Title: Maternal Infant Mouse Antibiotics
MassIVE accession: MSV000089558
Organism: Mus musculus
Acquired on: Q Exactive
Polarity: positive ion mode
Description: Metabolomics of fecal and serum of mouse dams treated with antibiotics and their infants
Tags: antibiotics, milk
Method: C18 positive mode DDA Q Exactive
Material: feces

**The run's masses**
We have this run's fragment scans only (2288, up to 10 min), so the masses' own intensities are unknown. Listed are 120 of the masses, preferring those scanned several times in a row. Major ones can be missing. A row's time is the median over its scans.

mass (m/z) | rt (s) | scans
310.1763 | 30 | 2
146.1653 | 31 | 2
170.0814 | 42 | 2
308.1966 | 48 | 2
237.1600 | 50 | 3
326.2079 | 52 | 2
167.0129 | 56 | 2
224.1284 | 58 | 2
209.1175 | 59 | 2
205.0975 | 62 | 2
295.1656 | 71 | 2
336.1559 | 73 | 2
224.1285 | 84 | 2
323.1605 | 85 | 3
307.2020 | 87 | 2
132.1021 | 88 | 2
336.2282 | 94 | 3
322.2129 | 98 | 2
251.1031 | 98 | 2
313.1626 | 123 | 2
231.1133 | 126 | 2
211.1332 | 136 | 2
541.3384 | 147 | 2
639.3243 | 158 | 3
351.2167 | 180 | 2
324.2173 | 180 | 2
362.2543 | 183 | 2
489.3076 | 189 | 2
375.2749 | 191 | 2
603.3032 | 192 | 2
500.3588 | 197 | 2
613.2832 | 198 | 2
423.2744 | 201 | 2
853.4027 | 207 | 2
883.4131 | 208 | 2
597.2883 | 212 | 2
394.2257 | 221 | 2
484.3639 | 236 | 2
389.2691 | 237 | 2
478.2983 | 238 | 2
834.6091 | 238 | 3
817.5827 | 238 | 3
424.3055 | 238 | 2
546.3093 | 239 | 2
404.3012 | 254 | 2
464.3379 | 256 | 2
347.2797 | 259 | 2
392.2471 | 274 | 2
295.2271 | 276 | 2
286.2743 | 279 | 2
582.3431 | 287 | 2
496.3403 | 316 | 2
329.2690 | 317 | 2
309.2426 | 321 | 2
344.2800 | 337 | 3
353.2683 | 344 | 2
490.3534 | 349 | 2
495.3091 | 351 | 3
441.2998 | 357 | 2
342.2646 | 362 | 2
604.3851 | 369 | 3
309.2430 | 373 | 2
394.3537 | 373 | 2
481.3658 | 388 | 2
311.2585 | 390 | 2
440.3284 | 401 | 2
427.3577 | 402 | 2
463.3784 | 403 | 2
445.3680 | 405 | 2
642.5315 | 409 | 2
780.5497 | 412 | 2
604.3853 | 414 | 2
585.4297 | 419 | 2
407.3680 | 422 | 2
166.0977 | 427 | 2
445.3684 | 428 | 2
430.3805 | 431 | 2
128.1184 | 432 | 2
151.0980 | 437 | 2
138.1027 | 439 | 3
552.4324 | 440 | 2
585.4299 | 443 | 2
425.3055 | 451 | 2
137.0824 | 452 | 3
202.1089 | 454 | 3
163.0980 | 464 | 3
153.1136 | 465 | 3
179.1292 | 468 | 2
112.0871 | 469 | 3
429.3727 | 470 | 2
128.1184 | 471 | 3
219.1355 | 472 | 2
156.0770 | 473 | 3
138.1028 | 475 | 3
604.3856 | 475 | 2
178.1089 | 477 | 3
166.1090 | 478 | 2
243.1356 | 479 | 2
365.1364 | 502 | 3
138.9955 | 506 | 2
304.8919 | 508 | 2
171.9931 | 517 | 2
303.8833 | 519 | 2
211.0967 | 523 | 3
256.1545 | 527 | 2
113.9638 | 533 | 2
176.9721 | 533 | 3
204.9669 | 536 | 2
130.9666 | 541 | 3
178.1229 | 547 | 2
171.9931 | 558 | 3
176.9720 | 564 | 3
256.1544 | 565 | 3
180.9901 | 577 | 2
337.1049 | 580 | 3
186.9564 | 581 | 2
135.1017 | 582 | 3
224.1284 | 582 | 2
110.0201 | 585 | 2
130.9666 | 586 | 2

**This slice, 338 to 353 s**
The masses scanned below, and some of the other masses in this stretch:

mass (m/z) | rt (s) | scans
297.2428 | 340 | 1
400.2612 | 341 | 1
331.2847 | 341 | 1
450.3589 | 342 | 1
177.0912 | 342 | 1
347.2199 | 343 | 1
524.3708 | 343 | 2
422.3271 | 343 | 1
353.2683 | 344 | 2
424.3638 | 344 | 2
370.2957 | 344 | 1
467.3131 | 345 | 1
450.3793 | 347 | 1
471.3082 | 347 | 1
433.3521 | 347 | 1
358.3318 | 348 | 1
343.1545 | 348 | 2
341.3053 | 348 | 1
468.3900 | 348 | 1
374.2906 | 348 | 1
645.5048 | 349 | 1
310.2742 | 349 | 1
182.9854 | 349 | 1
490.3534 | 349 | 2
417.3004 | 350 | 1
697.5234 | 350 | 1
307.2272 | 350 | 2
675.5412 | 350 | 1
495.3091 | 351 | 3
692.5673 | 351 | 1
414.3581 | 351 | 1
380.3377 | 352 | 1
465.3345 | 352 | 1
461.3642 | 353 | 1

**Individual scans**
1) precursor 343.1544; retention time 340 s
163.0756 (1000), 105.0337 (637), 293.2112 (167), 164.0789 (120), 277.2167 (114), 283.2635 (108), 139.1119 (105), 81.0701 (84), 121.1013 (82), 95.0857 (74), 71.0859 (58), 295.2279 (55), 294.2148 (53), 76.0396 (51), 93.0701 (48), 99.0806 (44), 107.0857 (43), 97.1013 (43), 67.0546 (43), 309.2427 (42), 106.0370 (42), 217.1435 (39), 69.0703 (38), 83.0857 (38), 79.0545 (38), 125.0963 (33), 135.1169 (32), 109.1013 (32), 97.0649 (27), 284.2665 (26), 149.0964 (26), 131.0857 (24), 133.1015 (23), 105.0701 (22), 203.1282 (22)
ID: Tentatively Di(propylene glycol) dibenzoate, CC(COCC(C)OC(=O)c1ccccc1)OC(=O)c1ccccc1 (C20H22O5, [M+H]+). A better scan would help confirm this. (p = 0.52).
Ranked candidates for C20H22O5 [M+H]+:
  Di(propylene glycol) dibenzoate, CC(COCC(C)OC(=O)c1ccccc1)OC(=O)c1ccccc1, p=52%
  2-(2-benzoyloxypropoxy)propyl benzoate, CC(COC(=O)c1ccccc1)OCC(C)OC(=O)c1ccccc1, p=12%
  1-(1-benzoyloxypropoxy)propyl benzoate, CCC(OC(=O)c1ccccc1)OC(CC)OC(=O)c1ccccc1, p=7%
  3-(3-benzoyloxypropoxy)propyl benzoate, O=C(OCCCOCCCOC(=O)c1ccccc1)c1ccccc1, p=7%
  2-(1-benzoyloxypropan-2-yloxy)propyl benzoate, CC(COC(=O)c1ccccc1)OC(C)COC(=O)c1ccccc1, p=4%
  none of these, p=18%
Annotated peaks:
  67.0546 C5H7+
  71.0859 C5H11+
  81.0701 C6H9+
  93.0701 C7H9+
  95.0857 C7H11+
  97.1013 C7H13+
  99.0806 C6H11O+
  105.0337 C7H5O+
  107.0857 C8H11+
  139.1119 C9H15O+
  163.0756 C10H11O2+

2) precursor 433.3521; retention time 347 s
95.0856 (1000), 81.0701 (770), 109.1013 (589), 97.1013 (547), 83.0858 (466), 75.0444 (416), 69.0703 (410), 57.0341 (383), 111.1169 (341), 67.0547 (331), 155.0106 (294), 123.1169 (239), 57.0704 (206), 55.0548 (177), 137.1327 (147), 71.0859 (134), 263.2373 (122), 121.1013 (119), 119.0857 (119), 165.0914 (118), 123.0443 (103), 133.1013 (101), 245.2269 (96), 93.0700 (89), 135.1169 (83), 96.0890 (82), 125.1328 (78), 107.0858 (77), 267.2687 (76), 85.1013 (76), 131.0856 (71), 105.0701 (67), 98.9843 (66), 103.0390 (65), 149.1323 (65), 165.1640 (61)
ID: C24H49O6+; most likely C24H48O6 as [M+H]+. No structure assigned. (p = 0.74).
Annotated peaks:
  55.0548 C4H7+
  57.0341 C3H5O+
  57.0704 C4H9+
  67.0547 C5H7+
  69.0703 C5H9+
  71.0859 C5H11+
  75.0444 C3H7O2+
  81.0701 C6H9+
  83.0858 C6H11+
  85.1013 C6H13+
  93.0700 C7H9+
  95.0856 C7H11+
  97.1013 C7H13+
  103.0390 C4H7O3+
  105.0701 C8H9+
  107.0858 C8H11+
  109.1013 C8H13+
  111.1169 C8H15+
  119.0857 C9H11+
  123.0443 C7H7O2+
  123.1169 C9H15+
  125.1328 C9H17+
  131.0856 C10H11+
  137.1327 C10H17+
  149.1323 C11H17+
  165.0914 C10H13O2+
  165.1640 C12H21+
  267.2687 C18H35O+

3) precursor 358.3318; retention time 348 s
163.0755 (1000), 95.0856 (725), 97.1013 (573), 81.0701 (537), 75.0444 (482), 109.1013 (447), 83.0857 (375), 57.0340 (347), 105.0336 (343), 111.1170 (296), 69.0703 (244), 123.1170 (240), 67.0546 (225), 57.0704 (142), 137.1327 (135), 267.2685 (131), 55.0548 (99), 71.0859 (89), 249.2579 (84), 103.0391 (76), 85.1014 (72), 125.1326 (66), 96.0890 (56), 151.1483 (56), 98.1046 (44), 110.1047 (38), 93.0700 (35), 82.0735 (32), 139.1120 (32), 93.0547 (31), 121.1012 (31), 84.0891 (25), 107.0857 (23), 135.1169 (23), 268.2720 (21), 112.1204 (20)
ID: Composition C21H44NO3+; not identified further. (p = 0.96).
Annotated peaks:
  55.0548 C4H7+
  57.0340 C3H5O+
  57.0704 C4H9+
  67.0546 C5H7+
  69.0703 C5H9+
  71.0859 C5H11+
  75.0444 C3H7O2+
  81.0701 C6H9+
  83.0857 C6H11+
  85.1014 C6H13+
  95.0856 C7H11+
  97.1013 C7H13+
  103.0391 C4H7O3+
  109.1013 C8H13+
  111.1170 C8H15+
  123.1170 C9H15+
  125.1326 C9H17+
  137.1327 C10H17+
  151.1483 C11H19+
  249.2579 C18H33+
  267.2685 C18H35O+

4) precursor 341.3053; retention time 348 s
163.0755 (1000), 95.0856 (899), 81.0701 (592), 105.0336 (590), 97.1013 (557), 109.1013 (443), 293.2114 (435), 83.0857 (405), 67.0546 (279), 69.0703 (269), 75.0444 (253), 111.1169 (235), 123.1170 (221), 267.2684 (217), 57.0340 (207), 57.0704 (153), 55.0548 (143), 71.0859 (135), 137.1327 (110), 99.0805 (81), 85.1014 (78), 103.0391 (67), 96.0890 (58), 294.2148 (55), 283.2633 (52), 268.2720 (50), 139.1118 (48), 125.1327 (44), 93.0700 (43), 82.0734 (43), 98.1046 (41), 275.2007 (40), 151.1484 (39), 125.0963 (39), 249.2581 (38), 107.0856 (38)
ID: Composition C21H41O3+; not identified further. (p = 0.91).
Annotated peaks:
  55.0548 C4H7+
  57.0340 C3H5O+
  57.0704 C4H9+
  67.0546 C5H7+
  69.0703 C5H9+
  71.0859 C5H11+
  75.0444 C3H7O2+
  81.0701 C6H9+
  83.0857 C6H11+
  85.1014 C6H13+
  93.0700 C7H9+
  95.0856 C7H11+
  97.1013 C7H13+
  99.0805 C6H11O+
  103.0391 C4H7O3+
  109.1013 C8H13+
  111.1169 C8H15+
  123.1170 C9H15+
  125.1327 C9H17+
  137.1327 C10H17+
  139.1118 C9H15O+
  267.2684 C18H35O+
  283.2633 C18H35O2+

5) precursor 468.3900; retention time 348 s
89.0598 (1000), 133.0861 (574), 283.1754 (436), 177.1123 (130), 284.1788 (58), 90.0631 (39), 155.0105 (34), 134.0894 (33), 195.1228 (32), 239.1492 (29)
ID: C24H54NO7+; most likely C24H50O7 as [M+NH4]+. No structure assigned. (p = 0.89). Class: Organooxygen compounds.
Ranked candidates for C24H50O7 [M+NH4]+:
  Hexaethylene glycol monododecyl ether, CCCCCCCCCCCCOCCOCCOCCOCCOCCOCCO, p=15%
  CCCCCCCCCCC(C)OCCOCCOCCOCCOCCOCCO (in silico), p=5%
  CCCCCCCC(CCCC)OCCOCCOCCOCCOCCOCCO, p=4%
  none of these, p=76%
Annotated peaks:
  283.1754 C12H27O7+

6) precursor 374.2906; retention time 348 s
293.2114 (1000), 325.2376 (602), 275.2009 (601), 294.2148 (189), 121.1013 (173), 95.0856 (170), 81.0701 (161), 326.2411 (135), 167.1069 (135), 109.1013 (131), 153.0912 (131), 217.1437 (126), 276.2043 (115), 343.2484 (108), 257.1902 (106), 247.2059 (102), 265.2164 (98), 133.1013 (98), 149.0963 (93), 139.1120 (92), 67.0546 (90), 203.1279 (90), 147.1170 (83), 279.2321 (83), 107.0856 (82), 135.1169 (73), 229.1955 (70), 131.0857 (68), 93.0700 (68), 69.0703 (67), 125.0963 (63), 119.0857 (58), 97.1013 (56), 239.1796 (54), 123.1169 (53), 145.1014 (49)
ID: C20H40NO5+; most likely C20H36O5 as [M+NH4]+. No structure assigned. (p = 0.97).
Annotated peaks:
  67.0546 C5H7+
  69.0703 C5H9+
  81.0701 C6H9+
  93.0700 C7H9+
  95.0856 C7H11+
  97.1013 C7H13+
  107.0856 C8H11+
  109.1013 C8H13+
  119.0857 C9H11+
  123.1169 C9H15+
  125.0963 C8H13O+
  131.0857 C10H11+
  139.1120 C9H15O+
  145.1014 C11H13+
  147.1170 C11H15+
  149.0963 C10H13O+
  153.0912 C9H13O2+
  167.1069 C10H15O2+
  203.1279 C10H19O4+
  217.1437 C11H21O4+
  229.1955 C17H25+
  247.2059 C17H27O+
  257.1902 C18H25O+
  265.2164 C17H29O2+
  275.2009 C18H27O2+
  279.2321 C18H31O2+
  293.2114 C18H29O3+
  325.2376 C19H33O4+
  343.2484 C19H35O5+

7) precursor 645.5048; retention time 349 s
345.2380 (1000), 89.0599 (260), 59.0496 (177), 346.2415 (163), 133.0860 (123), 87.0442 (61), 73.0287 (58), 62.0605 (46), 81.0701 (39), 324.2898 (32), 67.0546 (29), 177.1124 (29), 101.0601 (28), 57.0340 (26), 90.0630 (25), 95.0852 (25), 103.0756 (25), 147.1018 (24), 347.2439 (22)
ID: Small ions: 89.0599 C4H9O2+, 87.0442 C4H7O2+, 73.0287 C3H5O2+, 59.0496 C3H7O+. Tentative formulas, best first: C35H69N2O8+, score 0.29. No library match.

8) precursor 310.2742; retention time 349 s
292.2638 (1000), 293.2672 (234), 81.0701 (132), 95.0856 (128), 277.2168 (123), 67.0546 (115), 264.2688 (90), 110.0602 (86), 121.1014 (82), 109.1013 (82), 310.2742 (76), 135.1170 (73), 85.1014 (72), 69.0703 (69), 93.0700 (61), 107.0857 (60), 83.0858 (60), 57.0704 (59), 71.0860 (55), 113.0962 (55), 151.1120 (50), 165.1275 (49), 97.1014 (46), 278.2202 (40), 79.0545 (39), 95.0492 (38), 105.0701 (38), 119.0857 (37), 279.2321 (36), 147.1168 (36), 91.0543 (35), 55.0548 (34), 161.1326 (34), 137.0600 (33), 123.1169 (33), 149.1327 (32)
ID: Composition C19H36NO2+; not identified further. (p = 0.99).
Annotated peaks:
  57.0704 C4H9+
  67.0546 C5H7+
  69.0703 C5H9+
  71.0860 C5H11+
  81.0701 C6H9+
  83.0858 C6H11+
  85.1014 C6H13+
  93.0700 C7H9+
  95.0856 C7H11+
  97.1014 C7H13+
  107.0857 C8H11+
  109.1013 C8H13+
  110.0602 C6H8NO+
  113.0962 C7H13O+
  151.1120 C10H15O+
  165.1275 C11H17O+
  264.2688 C18H34N+
  292.2638 C19H34NO+
  310.2742 C19H36NO2+ precursor

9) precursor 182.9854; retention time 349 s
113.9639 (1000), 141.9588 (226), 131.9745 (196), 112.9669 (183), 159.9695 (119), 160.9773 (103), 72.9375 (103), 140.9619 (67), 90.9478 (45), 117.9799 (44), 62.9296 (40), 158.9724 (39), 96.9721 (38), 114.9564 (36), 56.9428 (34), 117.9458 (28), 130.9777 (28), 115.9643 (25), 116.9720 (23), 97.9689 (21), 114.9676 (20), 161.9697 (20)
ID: Reads as inorganic or metal-containing ion. (p = 0.80)

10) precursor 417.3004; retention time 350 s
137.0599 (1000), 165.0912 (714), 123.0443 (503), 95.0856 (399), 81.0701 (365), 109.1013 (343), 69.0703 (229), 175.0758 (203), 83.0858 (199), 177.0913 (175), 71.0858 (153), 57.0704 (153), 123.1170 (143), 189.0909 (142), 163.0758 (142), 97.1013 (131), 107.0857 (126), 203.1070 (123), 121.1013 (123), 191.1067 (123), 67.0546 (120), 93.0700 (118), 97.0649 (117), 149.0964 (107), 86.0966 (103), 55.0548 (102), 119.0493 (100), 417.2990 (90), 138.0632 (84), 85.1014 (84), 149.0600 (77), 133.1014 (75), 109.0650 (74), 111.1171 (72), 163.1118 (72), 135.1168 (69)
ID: Precursor ion composition C26H41O4+; no structure assigned.
Annotated peaks:
  55.0548 C4H7+
  57.0704 C4H9+
  67.0546 C5H7+
  69.0703 C5H9+
  71.0858 C5H11+
  81.0701 C6H9+
  83.0858 C6H11+
  85.1014 C6H13+
  93.0700 C7H9+
  95.0856 C7H11+
  97.0649 C6H9O+
  97.1013 C7H13+
  107.0857 C8H11+
  109.0650 C7H9O+
  109.1013 C8H13+
  111.1171 C8H15+
  119.0493 C8H7O+
  123.0443 C7H7O2+
  123.1170 C9H15+
  137.0599 C8H9O2+
  149.0600 C9H9O2+
  149.0964 C10H13O+
  163.0758 C10H11O2+
  163.1118 C11H15O+
  165.0912 C10H13O2+
  175.0758 C11H11O2+
  177.0913 C11H13O2+
  189.0909 C12H13O2+
  191.1067 C12H15O2+
  203.1070 C13H15O2+
  417.2990 C26H41O4+ precursor

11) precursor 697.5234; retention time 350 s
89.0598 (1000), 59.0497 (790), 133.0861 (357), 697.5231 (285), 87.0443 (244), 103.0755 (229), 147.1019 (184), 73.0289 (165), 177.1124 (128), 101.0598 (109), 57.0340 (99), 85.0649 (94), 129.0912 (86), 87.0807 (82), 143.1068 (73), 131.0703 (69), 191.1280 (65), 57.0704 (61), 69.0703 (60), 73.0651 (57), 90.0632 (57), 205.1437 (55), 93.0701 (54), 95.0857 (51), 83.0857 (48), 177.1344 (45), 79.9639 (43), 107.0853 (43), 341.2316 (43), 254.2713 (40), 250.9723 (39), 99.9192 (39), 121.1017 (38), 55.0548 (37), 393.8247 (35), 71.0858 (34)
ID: Best ion formula, uncertain: C36H69N6O7+. The call may need more than this one scan. (p = 0.54).
Ranked candidates for C36H68N6O7 [M+H]+:
  CC(C)CC(N)C(=O)NC(CC(C)C)C(=O)NC(CC(C)C)C(=O)NC(CC(C)C)C(=O)NC(CC(C)C)C(=O)NC(CC(C)C)C(=O)O, p=15%
  none of these, p=85%
Annotated peaks:
  57.0340 C3H5O+
  57.0704 C4H9+
  59.0497 C3H7O+
  69.0703 C5H9+
  73.0289 C3H5O2+
  73.0651 C4H9O+
  83.0857 C6H11+
  85.0649 C5H9O+
  87.0443 C4H7O2+
  87.0807 C5H11O+
  93.0701 C7H9+
  95.0857 C7H11+
  101.0598 C5H9O2+
  103.0755 C5H11O2+
  107.0853 C8H11+
  129.0912 C7H13O2+
  131.0703 C6H11O3+
  143.1068 C8H15O2+
  147.1019 C7H15O3+
  177.1344 C6H17N4O2+
  191.1280 C9H19O4+
  205.1437 C10H21O4+
  697.5231 C36H69N6O7+ precursor

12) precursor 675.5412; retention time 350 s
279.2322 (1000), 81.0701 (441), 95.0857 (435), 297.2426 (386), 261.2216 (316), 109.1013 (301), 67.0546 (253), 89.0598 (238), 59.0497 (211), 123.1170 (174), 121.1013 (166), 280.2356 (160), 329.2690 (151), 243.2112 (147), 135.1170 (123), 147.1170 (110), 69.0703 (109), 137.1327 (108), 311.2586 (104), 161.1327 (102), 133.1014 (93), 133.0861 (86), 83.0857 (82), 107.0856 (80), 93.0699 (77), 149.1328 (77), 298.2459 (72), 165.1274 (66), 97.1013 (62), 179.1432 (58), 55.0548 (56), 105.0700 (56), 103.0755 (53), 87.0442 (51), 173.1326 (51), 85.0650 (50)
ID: Tentative formulas, best first: C38H75O9+, score 0.87. Top candidate: [M+H]+ of C38H74O9. Assuming C38H75O9+: assigned ions: 329.2690 C19H37O4+, 311.2586 C19H35O3+, 297.2426 C18H33O3+, 279.2322 C18H31O2+, 261.2216 C18H29O+, 243.2112 C18H27+, 179.1432 C12H19O+, 173.1326 C13H17+, 165.1274 C11H17O+, 161.1327 C12H17+, 149.1328 C11H17+, 147.1170 C11H15+, 137.1327 C10H17+, 123.1170 C9H15+, 109.1013 C8H13+, 107.0856 C8H11+, 105.0700 C8H9+, 103.0755 C5H11O2+, 97.1013 C7H13+, 95.0857 C7H11+, 93.0699 C7H9+, 87.0442 C4H7O2+, 85.0650 C5H9O+, 83.0857 C6H11+, 81.0701 C6H9+, 69.0703 C5H9+, 67.0546 C5H7+, 59.0497 C3H7O+, 55.0548 C4H7+. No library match.

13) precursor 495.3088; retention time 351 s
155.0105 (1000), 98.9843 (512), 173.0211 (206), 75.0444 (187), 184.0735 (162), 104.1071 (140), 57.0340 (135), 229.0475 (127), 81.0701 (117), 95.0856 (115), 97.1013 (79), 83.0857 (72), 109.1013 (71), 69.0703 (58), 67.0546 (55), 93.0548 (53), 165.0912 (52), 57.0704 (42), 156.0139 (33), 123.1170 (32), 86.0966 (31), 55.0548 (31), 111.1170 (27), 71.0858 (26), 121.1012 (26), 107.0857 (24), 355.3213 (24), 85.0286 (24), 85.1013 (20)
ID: C24H48O8P+; most likely C24H47O8P as [M+H]+. No structure assigned. (p = 0.96).
Annotated peaks:
  57.0340 C3H5O+
  57.0704 C4H9+
  67.0546 C5H7+
  69.0703 C5H9+
  75.0444 C3H7O2+
  81.0701 C6H9+
  83.0857 C6H11+
  93.0548 C3H9O3+
  95.0856 C7H11+
  97.1013 C7H13+
  98.9843 H4O4P+
  109.1013 C8H13+
  155.0105 C3H8O5P+
  165.0912 C10H13O2+
  173.0211 C3H10O6P+
  229.0475 C6H14O7P+

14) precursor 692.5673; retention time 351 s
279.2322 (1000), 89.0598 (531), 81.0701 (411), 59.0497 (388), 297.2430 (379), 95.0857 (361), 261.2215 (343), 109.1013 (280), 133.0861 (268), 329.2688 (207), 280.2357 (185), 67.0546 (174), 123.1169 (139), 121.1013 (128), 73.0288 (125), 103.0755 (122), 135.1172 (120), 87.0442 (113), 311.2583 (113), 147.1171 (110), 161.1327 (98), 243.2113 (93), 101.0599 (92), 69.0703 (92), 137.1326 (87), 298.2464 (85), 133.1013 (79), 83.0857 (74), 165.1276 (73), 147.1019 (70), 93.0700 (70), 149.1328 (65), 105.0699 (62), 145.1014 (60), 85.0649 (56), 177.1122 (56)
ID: Best ion formula, uncertain: C38H78NO9+. (p = 0.50).
Annotated peaks:
  59.0497 C3H7O+
  67.0546 C5H7+
  69.0703 C5H9+
  73.0288 C3H5O2+
  81.0701 C6H9+
  83.0857 C6H11+
  85.0649 C5H9O+
  87.0442 C4H7O2+
  93.0700 C7H9+
  95.0857 C7H11+
  101.0599 C5H9O2+
  103.0755 C5H11O2+
  105.0699 C8H9+
  109.1013 C8H13+
  123.1169 C9H15+
  137.1326 C10H17+
  145.1014 C11H13+
  147.1019 C7H15O3+
  147.1171 C11H15+
  149.1328 C11H17+
  161.1327 C12H17+
  165.1276 C11H17O+
  243.2113 C18H27+
  261.2215 C18H29O+
  279.2322 C18H31O2+
  297.2430 C18H33O3+
  311.2583 C19H35O3+
  329.2688 C19H37O4+

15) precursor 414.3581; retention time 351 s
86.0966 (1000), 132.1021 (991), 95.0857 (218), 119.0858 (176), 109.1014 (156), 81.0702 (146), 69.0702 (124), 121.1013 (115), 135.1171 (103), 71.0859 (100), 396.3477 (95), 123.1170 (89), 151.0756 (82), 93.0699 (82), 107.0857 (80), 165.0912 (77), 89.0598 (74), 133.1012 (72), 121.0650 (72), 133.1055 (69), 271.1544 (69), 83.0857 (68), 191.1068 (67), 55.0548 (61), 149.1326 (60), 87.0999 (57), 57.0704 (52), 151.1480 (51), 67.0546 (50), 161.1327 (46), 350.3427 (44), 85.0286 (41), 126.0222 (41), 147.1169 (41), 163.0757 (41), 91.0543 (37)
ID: Composition C24H48NO4+; not identified further. (p = 1.00).
Annotated peaks:
  55.0548 C4H7+
  57.0704 C4H9+
  67.0546 C5H7+
  69.0702 C5H9+
  71.0859 C5H11+
  81.0702 C6H9+
  83.0857 C6H11+
  85.0286 C4H5O2+
  86.0966 C5H12N+
  93.0699 C7H9+
  95.0857 C7H11+
  107.0857 C8H11+
  109.1014 C8H13+
  119.0858 C9H11+
  121.0650 C8H9O+
  123.1170 C9H15+
  132.1021 C6H14NO2+
  147.1169 C11H15+
  149.1326 C11H17+
  151.0756 C9H11O2+
  151.1480 C11H19+
  161.1327 C12H17+
  163.0757 C10H11O2+
  165.0912 C10H13O2+
  191.1068 C12H15O2+
  350.3427 C23H44NO+
  396.3477 C24H46NO3+

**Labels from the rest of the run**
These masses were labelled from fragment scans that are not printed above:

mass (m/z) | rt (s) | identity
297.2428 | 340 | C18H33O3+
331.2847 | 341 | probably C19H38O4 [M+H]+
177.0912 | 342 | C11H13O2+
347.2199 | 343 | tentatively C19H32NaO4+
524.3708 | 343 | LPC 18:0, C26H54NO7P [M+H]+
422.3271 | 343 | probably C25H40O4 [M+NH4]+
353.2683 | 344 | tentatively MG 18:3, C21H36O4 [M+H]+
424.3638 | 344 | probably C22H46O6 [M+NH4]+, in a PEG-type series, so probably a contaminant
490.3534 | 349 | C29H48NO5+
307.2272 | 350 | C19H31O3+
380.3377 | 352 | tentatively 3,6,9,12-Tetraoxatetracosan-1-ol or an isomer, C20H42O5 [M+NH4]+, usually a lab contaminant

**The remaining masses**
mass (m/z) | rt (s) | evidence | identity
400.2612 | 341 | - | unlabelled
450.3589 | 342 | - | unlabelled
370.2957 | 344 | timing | probably [M+NH4]+ of the molecule that gives 353.2683 (tentatively MG 18:3)
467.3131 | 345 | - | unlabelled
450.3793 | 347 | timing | probably [M+NH4]+ of the molecule that gives 433.3521 (C24H48O6)
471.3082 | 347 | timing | probably [M+K]+ of the molecule that gives 433.3521 (C24H48O6)
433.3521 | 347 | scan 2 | probably C24H48O6 [M+H]+
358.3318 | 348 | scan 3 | C21H44NO3+
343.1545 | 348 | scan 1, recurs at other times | tentatively Di(propylene glycol) dibenzoate, C20H22O5 [M+H]+, usually a lab contaminant (perhaps background, or a peak's tail)
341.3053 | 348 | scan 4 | C21H41O3+
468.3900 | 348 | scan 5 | probably C24H50O7 [M+NH4]+, in a PEG-type series, so probably a contaminant
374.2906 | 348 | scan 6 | probably C20H36O5 [M+NH4]+
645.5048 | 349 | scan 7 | unlabelled
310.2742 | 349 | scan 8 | C19H36NO2+
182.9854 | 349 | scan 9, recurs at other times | probably an inorganic or metal-containing ion (perhaps background, or a peak's tail)
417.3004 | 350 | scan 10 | C26H41O4+
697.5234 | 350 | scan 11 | tentatively C36H69N6O7+
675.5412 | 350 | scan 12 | unlabelled
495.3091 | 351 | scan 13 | probably C24H47O8P [M+H]+
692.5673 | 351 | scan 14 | tentatively C38H78NO9+
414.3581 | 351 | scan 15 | C24H48NO4+
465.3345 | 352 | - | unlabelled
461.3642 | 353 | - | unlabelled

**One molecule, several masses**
- At 344 s, 2 masses probably come from one molecule, tentatively MG 18:3 (C21H36O4): 353.2683 [M+H]+ and 370.2957 [M+NH4]+.
- At 347 s, 3 masses probably come from one molecule, C24H48O6: 433.3521 [M+H]+, 450.3793 [M+NH4]+ and 471.3082 [M+K]+.